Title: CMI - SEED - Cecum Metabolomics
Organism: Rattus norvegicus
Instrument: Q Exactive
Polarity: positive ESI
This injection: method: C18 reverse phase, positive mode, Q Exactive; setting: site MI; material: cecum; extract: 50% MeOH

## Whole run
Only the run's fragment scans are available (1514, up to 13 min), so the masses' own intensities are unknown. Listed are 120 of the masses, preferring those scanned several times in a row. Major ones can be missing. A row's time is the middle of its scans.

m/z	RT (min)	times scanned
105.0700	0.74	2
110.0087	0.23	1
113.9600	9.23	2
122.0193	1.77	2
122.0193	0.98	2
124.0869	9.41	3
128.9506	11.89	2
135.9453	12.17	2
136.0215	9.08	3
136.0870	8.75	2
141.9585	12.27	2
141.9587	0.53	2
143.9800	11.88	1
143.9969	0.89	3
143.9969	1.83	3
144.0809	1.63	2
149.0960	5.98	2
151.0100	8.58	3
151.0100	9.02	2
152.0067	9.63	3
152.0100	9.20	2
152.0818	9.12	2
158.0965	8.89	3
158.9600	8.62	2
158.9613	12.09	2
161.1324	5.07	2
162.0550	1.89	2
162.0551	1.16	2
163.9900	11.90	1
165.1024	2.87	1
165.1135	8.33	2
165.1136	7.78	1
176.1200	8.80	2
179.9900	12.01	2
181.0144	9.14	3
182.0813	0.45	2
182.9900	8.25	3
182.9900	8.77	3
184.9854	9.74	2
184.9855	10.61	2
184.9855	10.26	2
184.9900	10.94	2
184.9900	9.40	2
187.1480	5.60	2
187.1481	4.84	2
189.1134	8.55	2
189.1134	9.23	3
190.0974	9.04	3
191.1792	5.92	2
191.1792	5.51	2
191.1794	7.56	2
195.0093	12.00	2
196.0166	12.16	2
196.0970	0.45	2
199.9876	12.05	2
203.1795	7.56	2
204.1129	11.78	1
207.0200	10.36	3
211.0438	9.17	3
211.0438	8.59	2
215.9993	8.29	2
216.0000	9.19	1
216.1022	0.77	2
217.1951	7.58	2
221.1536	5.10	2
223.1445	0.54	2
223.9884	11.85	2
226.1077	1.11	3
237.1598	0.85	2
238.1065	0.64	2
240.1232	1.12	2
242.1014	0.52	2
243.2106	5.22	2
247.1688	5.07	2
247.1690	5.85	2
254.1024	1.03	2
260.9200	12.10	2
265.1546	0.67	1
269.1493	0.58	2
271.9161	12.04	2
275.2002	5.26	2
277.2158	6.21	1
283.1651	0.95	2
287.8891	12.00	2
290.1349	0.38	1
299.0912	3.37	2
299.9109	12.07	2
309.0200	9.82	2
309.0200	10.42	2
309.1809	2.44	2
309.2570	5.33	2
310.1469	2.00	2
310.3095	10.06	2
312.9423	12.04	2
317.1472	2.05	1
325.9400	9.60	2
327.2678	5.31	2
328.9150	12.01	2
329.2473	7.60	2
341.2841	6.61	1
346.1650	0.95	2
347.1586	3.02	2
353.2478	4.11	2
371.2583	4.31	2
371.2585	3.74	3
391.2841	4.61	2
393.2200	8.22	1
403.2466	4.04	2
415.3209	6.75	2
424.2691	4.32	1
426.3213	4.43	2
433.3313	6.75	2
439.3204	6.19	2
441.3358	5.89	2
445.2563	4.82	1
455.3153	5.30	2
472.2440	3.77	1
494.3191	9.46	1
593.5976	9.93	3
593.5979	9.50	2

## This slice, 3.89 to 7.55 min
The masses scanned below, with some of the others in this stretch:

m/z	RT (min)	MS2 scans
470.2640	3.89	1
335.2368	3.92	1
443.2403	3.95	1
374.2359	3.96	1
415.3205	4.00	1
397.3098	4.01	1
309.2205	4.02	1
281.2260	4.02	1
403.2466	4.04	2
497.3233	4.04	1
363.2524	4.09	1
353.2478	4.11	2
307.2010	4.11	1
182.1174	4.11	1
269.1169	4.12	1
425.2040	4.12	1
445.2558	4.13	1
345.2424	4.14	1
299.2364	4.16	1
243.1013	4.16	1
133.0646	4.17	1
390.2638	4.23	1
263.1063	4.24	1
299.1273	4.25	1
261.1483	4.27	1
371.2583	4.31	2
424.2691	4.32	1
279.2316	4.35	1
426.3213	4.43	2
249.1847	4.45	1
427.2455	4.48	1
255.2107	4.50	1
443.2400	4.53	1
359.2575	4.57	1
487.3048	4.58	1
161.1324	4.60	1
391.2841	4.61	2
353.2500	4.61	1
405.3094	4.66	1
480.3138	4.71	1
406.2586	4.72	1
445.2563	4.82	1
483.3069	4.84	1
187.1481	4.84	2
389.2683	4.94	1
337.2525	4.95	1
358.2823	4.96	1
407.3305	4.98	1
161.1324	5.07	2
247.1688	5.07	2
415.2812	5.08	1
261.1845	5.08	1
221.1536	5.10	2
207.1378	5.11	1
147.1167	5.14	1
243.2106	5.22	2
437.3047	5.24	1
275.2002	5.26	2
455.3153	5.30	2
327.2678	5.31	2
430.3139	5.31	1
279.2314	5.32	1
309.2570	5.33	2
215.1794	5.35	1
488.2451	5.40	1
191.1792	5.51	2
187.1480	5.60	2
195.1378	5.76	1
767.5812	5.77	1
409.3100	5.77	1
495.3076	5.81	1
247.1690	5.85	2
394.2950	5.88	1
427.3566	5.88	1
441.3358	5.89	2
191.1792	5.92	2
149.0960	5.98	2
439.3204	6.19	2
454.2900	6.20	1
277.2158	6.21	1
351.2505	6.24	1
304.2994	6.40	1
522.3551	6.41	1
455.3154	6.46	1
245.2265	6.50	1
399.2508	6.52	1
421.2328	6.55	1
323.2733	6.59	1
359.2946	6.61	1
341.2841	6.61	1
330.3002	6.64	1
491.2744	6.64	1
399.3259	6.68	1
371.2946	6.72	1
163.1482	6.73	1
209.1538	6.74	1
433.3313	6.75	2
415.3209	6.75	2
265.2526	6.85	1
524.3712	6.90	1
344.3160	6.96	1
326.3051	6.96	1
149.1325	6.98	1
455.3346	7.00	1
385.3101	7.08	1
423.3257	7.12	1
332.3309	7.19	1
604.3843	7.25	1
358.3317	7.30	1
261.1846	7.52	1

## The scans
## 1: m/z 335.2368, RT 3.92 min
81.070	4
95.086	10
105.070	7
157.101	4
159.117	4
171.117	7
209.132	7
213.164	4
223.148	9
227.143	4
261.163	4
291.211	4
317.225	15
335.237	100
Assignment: Peaks explained: 317.225 C24H29+, 223.148 C17H19+, 95.086 C7H11+. Tentative composition C24H31O+.

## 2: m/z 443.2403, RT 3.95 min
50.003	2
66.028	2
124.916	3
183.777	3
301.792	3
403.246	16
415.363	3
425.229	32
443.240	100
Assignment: The ion is C24H36NaO6+.

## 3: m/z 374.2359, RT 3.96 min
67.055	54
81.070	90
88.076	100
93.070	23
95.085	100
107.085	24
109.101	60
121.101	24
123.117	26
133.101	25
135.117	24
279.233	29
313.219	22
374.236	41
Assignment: Fragments: 109.101 C8H13+, 95.085 C7H11+, 88.076 C4H10NO+, 81.070 C6H9+. Best formula C19H35NO4S as [M+H]+; not identified further.

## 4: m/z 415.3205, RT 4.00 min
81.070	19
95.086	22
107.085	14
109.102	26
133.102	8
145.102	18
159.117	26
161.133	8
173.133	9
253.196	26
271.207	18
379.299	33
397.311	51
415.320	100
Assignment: Fragment formulas: 397.311 C27H41O2+, 379.299 C27H39O+. The ion is C27H43O3+. Likely class: Steroids and steroid derivatives.

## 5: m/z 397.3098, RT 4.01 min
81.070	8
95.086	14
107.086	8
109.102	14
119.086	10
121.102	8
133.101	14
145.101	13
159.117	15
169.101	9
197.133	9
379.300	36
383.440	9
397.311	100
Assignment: The ion is best explained as C27H41O2+.

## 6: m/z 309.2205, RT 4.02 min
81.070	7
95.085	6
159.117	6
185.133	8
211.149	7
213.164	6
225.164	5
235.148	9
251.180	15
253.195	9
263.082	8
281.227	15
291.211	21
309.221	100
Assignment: Fragments: 291.211 C22H27+, 281.227 C21H29+. The ion is C22H29O+.

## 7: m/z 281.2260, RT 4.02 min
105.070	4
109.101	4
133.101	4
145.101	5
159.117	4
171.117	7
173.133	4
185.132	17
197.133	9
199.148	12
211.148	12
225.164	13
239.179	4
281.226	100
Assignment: Assigned product ions: 225.164 C17H21+, 211.148 C16H19+, 185.132 C14H17+. The ion is C21H29+.

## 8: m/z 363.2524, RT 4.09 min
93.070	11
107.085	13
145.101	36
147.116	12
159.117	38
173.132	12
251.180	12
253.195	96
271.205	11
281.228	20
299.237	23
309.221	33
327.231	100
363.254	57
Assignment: Assigned product ions: 327.231 C22H31O2+, 253.195 C19H25+, 159.117 C12H15+. The ion is C22H35O4+. Likely class: Steroids and steroid derivatives.

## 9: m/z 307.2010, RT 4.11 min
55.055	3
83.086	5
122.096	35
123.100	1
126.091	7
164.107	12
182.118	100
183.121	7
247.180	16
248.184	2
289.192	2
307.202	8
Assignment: Assigned ions: 247.180 C15H23N2O+, 182.118 C10H16NO2+, 122.096 C8H12N+. Tentative composition C17H27N2O3+.

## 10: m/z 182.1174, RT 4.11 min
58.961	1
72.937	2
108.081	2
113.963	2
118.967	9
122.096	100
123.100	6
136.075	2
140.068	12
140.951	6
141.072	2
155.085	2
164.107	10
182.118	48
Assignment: Assigned product ions: 164.107 C10H14NO+, 122.096 C8H12N+. Ion C10H16NO2+, likely [M+H]+ of C10H15NO2; structure open.

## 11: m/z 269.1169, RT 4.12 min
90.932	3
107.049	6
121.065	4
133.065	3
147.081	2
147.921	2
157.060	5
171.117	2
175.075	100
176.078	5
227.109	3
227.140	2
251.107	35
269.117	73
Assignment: Assigned product ions: 251.107 C17H15O2+, 175.075 C11H11O2+, 107.049 C7H7O+. The ion is C17H17O3+.

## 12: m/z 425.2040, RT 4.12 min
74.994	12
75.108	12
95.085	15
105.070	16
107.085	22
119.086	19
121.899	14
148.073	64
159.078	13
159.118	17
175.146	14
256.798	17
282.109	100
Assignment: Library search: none. Formula candidates: C22H30N2NaO5+ 0.10. Low-mass fragments fit 119.086 C9H11+, 107.085 C8H11+, 105.070 C8H9+, 95.085 C7H11+.

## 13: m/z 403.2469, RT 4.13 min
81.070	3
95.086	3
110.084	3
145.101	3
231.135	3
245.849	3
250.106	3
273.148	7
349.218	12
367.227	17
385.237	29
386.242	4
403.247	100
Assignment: Assigned ions: 385.237 C24H33O4+, 367.227 C24H31O3+, 349.218 C24H29O2+. The ion is C24H35O5+. Likely class: Steroids and steroid derivatives.

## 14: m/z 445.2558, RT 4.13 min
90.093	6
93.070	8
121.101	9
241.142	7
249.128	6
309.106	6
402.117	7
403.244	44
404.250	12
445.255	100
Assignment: Fragments: 403.244 C22H36NaO5+, 241.142 C11H22NaO4+, 121.101 C9H13+, 93.070 C7H9+. The ion is C24H38NaO6+.

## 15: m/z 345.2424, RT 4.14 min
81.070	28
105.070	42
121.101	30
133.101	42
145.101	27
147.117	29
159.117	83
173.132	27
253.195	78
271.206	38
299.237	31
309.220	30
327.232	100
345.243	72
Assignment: Fragments: 327.232 C22H31O2+, 159.117 C12H15+, 133.101 C10H13+, 105.070 C8H9+. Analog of pregnenolone (CC(=O)C1CCC2C3CC=C4CC(O)CCC4(C)C3CCC12C); mass difference +27.9949, +CO. That gives C22H32O3 ([M+H]+). The link is tentative.

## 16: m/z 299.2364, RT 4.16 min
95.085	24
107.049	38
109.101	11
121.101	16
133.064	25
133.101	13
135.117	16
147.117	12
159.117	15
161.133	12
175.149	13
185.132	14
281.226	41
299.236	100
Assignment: Assigned ions: 281.226 C21H29+, 133.064 C9H9O+, 107.049 C7H7O+, 95.085 C7H11+. The ion is C21H31O+. Likely class: Steroids and steroid derivatives.

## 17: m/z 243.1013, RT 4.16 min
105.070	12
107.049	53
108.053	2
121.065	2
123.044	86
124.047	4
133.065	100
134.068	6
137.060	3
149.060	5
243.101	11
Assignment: Diagnostic: 107.049 hydroxybenzyl. Neutral formula C15H14O3 ([M+H]+); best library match Equol, SMILES C1Oc2cc(O)ccc2CC1c1ccc(O)cc1. Compound class: Isoflavonoids.

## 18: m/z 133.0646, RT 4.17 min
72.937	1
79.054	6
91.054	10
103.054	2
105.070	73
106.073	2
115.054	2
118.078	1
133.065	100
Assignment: Assigned product ions: 105.070 C8H9+, 91.054 C7H7+, 79.054 C6H7+. The ion is C9H9O+.

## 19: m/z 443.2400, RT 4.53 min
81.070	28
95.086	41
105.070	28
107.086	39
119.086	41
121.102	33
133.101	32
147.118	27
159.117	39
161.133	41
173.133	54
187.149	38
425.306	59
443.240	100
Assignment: Assigned ions: 173.133 C13H17+, 119.086 C9H11+, 95.086 C7H11+. Tentative composition C24H36NaO6+.

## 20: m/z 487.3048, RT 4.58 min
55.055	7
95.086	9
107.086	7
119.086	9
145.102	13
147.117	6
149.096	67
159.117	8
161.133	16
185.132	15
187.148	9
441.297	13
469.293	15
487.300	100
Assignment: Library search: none. No formula scored well. Precursor loses H2O to 469.293. Low-mass fragments fit 161.133 C12H17+, 159.117 C12H15+, 149.096 C10H13O+, 119.086 C9H11+, 95.086 C7H11+.

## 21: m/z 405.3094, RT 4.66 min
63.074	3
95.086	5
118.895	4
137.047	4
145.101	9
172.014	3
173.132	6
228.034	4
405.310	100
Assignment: The ion is C22H42N2NaO3+. Another ion of the same compound would help confirm this.

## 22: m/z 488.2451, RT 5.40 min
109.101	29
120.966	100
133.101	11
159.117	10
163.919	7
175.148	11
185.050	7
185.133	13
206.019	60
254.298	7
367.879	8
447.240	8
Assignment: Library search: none. No formula scored well. Low-mass fragments fit 159.117 C12H15+, 133.101 C10H13+, 109.101 C8H13+.

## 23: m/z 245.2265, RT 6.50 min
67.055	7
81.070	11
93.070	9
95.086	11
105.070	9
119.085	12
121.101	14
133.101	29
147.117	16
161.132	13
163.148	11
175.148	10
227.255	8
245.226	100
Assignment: Fragment formulas: 163.148 C12H19+, 161.132 C12H17+, 147.117 C11H15+, 133.101 C10H13+, 121.101 C9H13+, 119.085 C9H11+. The ion is C18H29+.

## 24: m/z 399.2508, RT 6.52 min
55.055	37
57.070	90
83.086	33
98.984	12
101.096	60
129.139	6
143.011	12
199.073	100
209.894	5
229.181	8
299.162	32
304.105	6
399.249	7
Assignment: Fragments: 199.073 C6H16O5P+, 57.070 C4H9+. [M+H]+ of C18H39O7P: Tri(butoxyethyl)phosphate, CCCCOCCOP(=O)(OCCOCCCC)OCCOCCCC. Likely class: Organic phosphoric acids and derivatives.
Ranked candidates for C18H39O7P [M+H]+: Tri(butoxyethyl)phosphate, CCCCOCCOP(=O)(OCCOCCCC)OCCOCCCC, p=0.97 | none of these, p=0.03

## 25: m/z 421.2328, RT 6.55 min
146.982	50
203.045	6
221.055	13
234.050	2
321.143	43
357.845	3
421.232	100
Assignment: Elutes with scan 24, and together they fit one molecule, C18H39O7P, as [M+H]+ there and [M+Na]+ here. The ion is then C18H39NaO7P+.
Ranked candidates for C18H39O7P [M+Na]+: Tri(butoxyethyl)phosphate, CCCCOCCOP(=O)(OCCOCCCC)OCCOCCCC, p=0.17 | none of these, p=0.83

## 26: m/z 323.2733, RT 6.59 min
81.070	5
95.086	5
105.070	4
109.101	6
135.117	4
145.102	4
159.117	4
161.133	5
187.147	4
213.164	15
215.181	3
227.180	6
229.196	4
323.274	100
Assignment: Fragment formulas: 227.180 C17H23+, 213.164 C16H21+, 161.133 C12H17+, 109.101 C8H13+, 95.086 C7H11+, 81.070 C6H9+. The ion is C24H35+.

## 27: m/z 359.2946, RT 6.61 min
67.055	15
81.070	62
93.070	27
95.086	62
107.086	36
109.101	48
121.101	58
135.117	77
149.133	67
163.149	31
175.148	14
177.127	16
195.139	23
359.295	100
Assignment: Assigned ions: 149.133 C11H17+, 135.117 C10H15+. Neutral formula C24H40O3 ([M+H-H2O]+); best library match Lithocholic acid, SMILES CC(CCC(=O)O)C1CCC2C3CCC4CC(O)CCC4(C)C3CCC12C. Compound class: Steroids and steroid derivatives.

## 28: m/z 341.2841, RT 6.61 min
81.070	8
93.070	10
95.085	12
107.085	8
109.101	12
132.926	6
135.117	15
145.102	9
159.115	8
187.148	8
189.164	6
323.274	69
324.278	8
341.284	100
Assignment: Assigned ions: 323.274 C24H35+, 135.117 C10H15+, 109.101 C8H13+, 95.085 C7H11+. The ion is C24H37O+. Likely class: Steroids and steroid derivatives.
Ranked candidates: CC(CCC=O)C1CCC2C3CCC4CC(O)CCC4(C)C3=CCC12C as [M+H-H2O]+, p=0.04 | CC(=O)CCCC1CCC2C3CC=C4CC(O)CCC4(C)C3CCC12C as [M+H-H2O]+, p=0.03 | Lithocholic acid, CC(CCC(=O)O)C1CCC2C3CCC4CC(O)CCC4(C)C3CCC12C as [M+H-2H2O]+, p=0.03 | none of these, p=0.90

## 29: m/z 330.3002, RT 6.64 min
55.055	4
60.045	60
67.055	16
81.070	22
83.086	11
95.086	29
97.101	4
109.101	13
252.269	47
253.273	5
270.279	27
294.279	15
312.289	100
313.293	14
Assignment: Fragments: 312.289 C19H38NO2+, 60.045 C2H6NO+. Ion C19H40NO3+, likely [M+H]+ of C19H39NO3; structure open. Likely class: Sphingolipids.

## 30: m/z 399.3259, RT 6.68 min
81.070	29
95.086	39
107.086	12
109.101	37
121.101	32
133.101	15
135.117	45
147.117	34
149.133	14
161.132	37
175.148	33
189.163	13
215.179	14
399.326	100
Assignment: Peaks explained: 161.132 C12H17+, 135.117 C10H15+, 109.101 C8H13+, 95.086 C7H11+. Ion C27H43O2+, likely [M+H-2H2O]+ of C27H46O4; structure open. Likely class: Steroids and steroid derivatives.
Ranked candidates: 3beta,7beta-Dihydroxy-5beta-cholestan-26-oic acid, CC(CCCC(C)C1CCC2C3C(O)CC4CC(O)CCC4(C)C3CCC12C)C(=O)O as [M+H-2H2O]+, p=0.20 | 3-hydroxy-5-cholestenoic acid, CC(CCCC(C)C1CCC2C3CC=C4CC(O)CCC4(C)C3CCC12C)C(=O)O as [M+H-H2O]+, p=0.20 | none of these, p=0.60

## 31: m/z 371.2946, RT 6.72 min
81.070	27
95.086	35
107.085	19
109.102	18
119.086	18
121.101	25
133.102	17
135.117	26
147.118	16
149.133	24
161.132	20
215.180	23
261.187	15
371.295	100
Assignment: Fragments: 215.180 C16H23+, 149.133 C11H17+, 135.117 C10H15+, 121.101 C9H13+, 95.086 C7H11+, 81.070 C6H9+. The ion is C25H39O2+. Likely class: Steroids and steroid derivatives.

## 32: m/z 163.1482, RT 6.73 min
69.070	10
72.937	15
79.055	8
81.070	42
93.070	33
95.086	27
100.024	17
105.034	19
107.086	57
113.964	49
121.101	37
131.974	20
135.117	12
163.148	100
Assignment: The ion is C12H19+.

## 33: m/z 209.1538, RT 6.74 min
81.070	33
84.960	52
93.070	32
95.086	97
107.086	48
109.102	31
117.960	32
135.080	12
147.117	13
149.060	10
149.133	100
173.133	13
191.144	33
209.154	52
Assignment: Fragment formulas: 191.144 C13H19O+, 149.133 C11H17+, 107.086 C8H11+, 95.086 C7H11+, 93.070 C7H9+, 81.070 C6H9+. The ion is C13H21O2+.

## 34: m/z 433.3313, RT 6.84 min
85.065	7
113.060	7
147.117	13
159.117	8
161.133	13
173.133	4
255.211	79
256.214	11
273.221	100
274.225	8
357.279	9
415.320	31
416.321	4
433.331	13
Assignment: Assigned product ions: 273.221 C19H29O+, 255.211 C19H27+. The ion is C27H45O4+.

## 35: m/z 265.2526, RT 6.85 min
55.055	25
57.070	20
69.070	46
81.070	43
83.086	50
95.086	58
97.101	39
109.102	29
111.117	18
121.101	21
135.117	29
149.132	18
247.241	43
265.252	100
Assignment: Peaks explained: 95.086 C7H11+, 83.086 C6H11+, 81.070 C6H9+, 69.070 C5H9+. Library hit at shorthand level: FA 18:1 | C18H34O2 | [M+H-H2O]+. (fatty acid)

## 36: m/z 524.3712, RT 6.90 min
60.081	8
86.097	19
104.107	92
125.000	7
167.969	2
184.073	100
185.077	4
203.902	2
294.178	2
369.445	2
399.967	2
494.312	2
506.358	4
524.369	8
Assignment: Lipid: LPC 18:0 (C26H54NO7P, [M+H]+).

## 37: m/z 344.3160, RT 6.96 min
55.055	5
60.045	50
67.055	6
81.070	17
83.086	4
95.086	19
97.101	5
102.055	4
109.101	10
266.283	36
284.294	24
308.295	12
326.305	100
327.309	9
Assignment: Fragment formulas: 326.305 C20H40NO2+, 308.295 C20H38NO+, 284.294 C18H38NO+, 95.086 C7H11+, 81.070 C6H9+, 60.045 C2H6NO+. [M+H]+ of Cer 20:0;O2, C20H41NO3.

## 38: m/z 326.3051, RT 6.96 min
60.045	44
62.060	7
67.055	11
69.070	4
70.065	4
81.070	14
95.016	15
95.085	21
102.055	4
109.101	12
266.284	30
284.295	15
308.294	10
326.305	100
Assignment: Comes out with scan 37, and the two masses fit one molecule, C20H41NO3, as [M+H]+ there and [M+H-H2O]+ here. The ion is then C20H40NO2+.

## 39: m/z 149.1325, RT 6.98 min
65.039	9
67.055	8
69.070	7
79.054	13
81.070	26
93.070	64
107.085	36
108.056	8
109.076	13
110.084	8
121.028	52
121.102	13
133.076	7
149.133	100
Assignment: Peaks explained: 107.085 C8H11+, 93.070 C7H9+. The ion is C11H17+.

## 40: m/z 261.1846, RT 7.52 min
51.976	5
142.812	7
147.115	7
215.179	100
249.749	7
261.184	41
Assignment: Ion C17H25O2+, likely [M+H]+ of C17H24O2; structure open.

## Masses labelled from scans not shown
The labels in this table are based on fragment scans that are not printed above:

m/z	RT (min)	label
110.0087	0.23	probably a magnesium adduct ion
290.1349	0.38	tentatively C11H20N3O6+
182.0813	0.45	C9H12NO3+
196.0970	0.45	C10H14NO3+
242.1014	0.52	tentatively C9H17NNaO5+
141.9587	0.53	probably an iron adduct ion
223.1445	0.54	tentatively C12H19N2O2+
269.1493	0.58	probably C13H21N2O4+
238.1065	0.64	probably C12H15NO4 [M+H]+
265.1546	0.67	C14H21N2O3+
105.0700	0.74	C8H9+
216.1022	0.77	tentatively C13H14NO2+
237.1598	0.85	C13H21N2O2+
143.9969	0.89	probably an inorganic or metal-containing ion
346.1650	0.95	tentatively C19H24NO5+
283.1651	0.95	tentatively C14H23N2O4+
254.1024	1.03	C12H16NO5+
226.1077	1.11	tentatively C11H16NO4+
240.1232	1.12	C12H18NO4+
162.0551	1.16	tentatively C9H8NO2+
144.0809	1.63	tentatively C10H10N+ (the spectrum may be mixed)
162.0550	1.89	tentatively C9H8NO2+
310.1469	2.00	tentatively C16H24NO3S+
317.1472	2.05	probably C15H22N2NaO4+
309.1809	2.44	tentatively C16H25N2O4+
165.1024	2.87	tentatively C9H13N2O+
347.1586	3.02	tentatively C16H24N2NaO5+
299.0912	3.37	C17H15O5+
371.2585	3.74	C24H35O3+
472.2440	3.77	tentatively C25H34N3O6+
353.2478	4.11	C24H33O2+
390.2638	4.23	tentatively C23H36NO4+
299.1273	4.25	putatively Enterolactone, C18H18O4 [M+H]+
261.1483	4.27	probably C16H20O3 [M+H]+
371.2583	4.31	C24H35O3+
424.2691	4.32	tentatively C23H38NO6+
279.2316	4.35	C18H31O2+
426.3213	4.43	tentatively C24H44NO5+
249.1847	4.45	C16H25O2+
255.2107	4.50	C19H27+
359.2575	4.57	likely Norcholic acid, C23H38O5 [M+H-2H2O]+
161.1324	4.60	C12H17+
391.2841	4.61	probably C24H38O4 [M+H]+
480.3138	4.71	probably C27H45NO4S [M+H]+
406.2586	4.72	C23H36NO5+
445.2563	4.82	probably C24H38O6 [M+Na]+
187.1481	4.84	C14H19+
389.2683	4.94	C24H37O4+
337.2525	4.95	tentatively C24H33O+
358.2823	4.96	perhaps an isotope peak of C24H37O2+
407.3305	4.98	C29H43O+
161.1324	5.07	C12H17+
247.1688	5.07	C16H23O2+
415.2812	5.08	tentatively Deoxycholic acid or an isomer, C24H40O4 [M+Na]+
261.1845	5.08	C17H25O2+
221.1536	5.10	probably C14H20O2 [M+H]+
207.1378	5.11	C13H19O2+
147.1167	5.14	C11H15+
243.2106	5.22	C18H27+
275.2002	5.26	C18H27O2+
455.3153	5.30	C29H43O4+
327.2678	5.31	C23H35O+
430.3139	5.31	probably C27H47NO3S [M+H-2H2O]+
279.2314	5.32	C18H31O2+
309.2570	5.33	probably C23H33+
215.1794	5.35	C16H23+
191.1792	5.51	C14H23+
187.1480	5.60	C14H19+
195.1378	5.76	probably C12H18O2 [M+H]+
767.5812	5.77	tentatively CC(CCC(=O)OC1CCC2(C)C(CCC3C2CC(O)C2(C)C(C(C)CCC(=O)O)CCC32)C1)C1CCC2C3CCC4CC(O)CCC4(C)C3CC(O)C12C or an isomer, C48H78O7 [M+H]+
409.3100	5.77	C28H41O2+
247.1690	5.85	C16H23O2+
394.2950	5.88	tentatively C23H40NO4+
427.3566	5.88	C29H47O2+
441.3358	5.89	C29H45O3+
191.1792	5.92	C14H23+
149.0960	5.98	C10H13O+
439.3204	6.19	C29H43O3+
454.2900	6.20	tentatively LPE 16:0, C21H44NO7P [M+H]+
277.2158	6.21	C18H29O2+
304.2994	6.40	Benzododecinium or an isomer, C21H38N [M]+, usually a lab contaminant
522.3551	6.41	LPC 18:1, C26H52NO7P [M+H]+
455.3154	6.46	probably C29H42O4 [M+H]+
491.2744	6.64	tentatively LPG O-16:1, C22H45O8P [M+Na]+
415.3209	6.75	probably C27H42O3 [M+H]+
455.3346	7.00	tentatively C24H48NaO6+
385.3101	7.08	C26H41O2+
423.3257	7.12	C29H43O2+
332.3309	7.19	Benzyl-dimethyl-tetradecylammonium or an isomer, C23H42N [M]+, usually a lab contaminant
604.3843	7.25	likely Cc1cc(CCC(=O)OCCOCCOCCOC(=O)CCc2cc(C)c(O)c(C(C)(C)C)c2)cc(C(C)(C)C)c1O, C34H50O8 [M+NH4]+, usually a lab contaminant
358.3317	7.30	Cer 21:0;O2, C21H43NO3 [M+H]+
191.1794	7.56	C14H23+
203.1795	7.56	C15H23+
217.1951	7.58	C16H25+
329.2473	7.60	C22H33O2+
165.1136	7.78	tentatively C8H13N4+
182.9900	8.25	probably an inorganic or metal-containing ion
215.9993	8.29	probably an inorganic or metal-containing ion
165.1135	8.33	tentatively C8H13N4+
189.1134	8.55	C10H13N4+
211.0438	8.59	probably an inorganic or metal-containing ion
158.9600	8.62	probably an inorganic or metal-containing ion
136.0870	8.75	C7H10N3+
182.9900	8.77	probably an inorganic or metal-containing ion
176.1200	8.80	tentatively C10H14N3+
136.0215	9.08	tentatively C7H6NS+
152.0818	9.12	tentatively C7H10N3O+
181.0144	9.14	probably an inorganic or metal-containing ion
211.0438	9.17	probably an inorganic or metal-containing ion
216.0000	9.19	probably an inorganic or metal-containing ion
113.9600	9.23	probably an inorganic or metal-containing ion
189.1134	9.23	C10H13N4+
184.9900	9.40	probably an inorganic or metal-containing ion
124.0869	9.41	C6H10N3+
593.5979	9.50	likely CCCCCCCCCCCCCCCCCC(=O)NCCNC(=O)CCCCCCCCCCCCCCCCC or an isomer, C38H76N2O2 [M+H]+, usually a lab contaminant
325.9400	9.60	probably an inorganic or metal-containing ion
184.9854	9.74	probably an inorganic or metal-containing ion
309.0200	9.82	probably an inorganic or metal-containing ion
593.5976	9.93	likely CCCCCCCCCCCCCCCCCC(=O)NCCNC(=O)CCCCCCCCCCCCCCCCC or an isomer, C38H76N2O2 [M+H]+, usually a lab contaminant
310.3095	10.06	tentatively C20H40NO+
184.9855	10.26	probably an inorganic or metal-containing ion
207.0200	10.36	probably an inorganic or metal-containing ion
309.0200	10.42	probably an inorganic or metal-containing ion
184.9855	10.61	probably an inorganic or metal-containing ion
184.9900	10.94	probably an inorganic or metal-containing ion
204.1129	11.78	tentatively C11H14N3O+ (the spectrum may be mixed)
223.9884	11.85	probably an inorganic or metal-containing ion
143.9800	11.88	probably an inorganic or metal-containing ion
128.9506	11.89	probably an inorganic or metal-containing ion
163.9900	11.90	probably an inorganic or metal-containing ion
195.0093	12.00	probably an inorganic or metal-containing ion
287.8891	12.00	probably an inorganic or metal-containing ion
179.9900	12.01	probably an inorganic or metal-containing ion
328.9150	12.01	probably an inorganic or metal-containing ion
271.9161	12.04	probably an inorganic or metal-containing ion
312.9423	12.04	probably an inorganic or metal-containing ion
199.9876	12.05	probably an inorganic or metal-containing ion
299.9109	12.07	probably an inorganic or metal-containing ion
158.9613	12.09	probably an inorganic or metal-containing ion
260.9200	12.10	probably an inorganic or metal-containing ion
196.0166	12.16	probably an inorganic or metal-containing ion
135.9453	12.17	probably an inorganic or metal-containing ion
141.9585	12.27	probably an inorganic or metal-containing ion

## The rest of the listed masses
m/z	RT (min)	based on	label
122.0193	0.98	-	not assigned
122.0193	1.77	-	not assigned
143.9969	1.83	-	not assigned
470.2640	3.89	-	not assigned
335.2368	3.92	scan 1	tentatively C24H31O+
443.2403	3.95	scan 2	C24H36NaO6+
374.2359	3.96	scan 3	probably C19H35NO4S [M+H]+
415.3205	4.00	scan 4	C27H43O3+
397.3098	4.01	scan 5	C27H41O2+
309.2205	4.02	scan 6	C22H29O+
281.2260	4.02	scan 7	C21H29+
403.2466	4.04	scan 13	C24H35O5+
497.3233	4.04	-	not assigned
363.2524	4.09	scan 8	C22H35O4+
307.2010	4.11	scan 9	tentatively C17H27N2O3+
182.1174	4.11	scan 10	probably C10H15NO2 [M+H]+
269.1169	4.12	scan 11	C17H17O3+
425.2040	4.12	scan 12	not assigned
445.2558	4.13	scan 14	C24H38NaO6+
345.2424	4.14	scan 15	probably C22H32O3 [M+H]+
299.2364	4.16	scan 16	C21H31O+
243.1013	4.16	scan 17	putatively Equol, C15H14O3 [M+H]+
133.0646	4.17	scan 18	C9H9O+
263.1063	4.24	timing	probably [M+H-2H2O]+ of the molecule that gives 299.1273 (putatively Enterolactone)
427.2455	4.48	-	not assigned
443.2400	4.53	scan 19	tentatively C24H36NaO6+
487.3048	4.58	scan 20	not assigned
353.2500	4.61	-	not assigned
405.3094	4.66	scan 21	probably C22H42N2NaO3+
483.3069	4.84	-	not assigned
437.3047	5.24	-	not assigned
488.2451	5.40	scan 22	not assigned
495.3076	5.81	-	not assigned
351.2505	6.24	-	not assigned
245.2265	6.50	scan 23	C18H29+
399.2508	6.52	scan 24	Tri(butoxyethyl)phosphate, C18H39O7P [M+H]+, usually a lab contaminant
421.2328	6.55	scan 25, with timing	probably [M+Na]+ of the molecule that gives 399.2508 (Tri(butoxyethyl)phosphate), usually a lab contaminant
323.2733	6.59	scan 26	C24H35+
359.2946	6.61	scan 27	putatively Lithocholic acid, C24H40O3 [M+H-H2O]+
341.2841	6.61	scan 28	C24H37O+
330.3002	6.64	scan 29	probably C19H39NO3 [M+H]+
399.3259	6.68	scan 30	probably C27H46O4 [M+H-2H2O]+
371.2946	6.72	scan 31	C25H39O2+
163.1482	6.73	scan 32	C12H19+
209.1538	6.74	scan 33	C13H21O2+
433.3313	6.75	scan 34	C27H45O4+
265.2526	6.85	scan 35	putatively FA 18:1, C18H34O2 [M+H-H2O]+
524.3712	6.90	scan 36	LPC 18:0, C26H54NO7P [M+H]+
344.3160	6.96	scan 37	Cer 20:0;O2, C20H41NO3 [M+H]+
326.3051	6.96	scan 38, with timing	probably [M+H-H2O]+ of the molecule that gives 344.3160 (Cer 20:0;O2)
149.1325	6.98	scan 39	C11H17+
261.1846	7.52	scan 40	probably C17H24O2 [M+H]+
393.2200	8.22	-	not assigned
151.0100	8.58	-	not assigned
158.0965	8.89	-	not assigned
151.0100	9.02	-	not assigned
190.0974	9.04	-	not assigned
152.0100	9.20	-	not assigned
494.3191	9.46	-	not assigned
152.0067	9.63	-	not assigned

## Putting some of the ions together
- At 4.25 min, 2 masses probably come from one molecule, putatively Enterolactone (C18H18O4): 299.1273 [M+H]+ and 263.1063 [M+H-2H2O]+.
- At 6.52 min, 2 masses probably come from one molecule, Tri(butoxyethyl)phosphate (C18H39O7P), usually a lab contaminant: 399.2508 [M+H]+ and 421.2328 [M+Na]+.
- At 6.96 min, 2 masses probably come from one molecule, Cer 20:0;O2 (C20H41NO3): 344.3160 [M+H]+ and 326.3051 [M+H-H2O]+.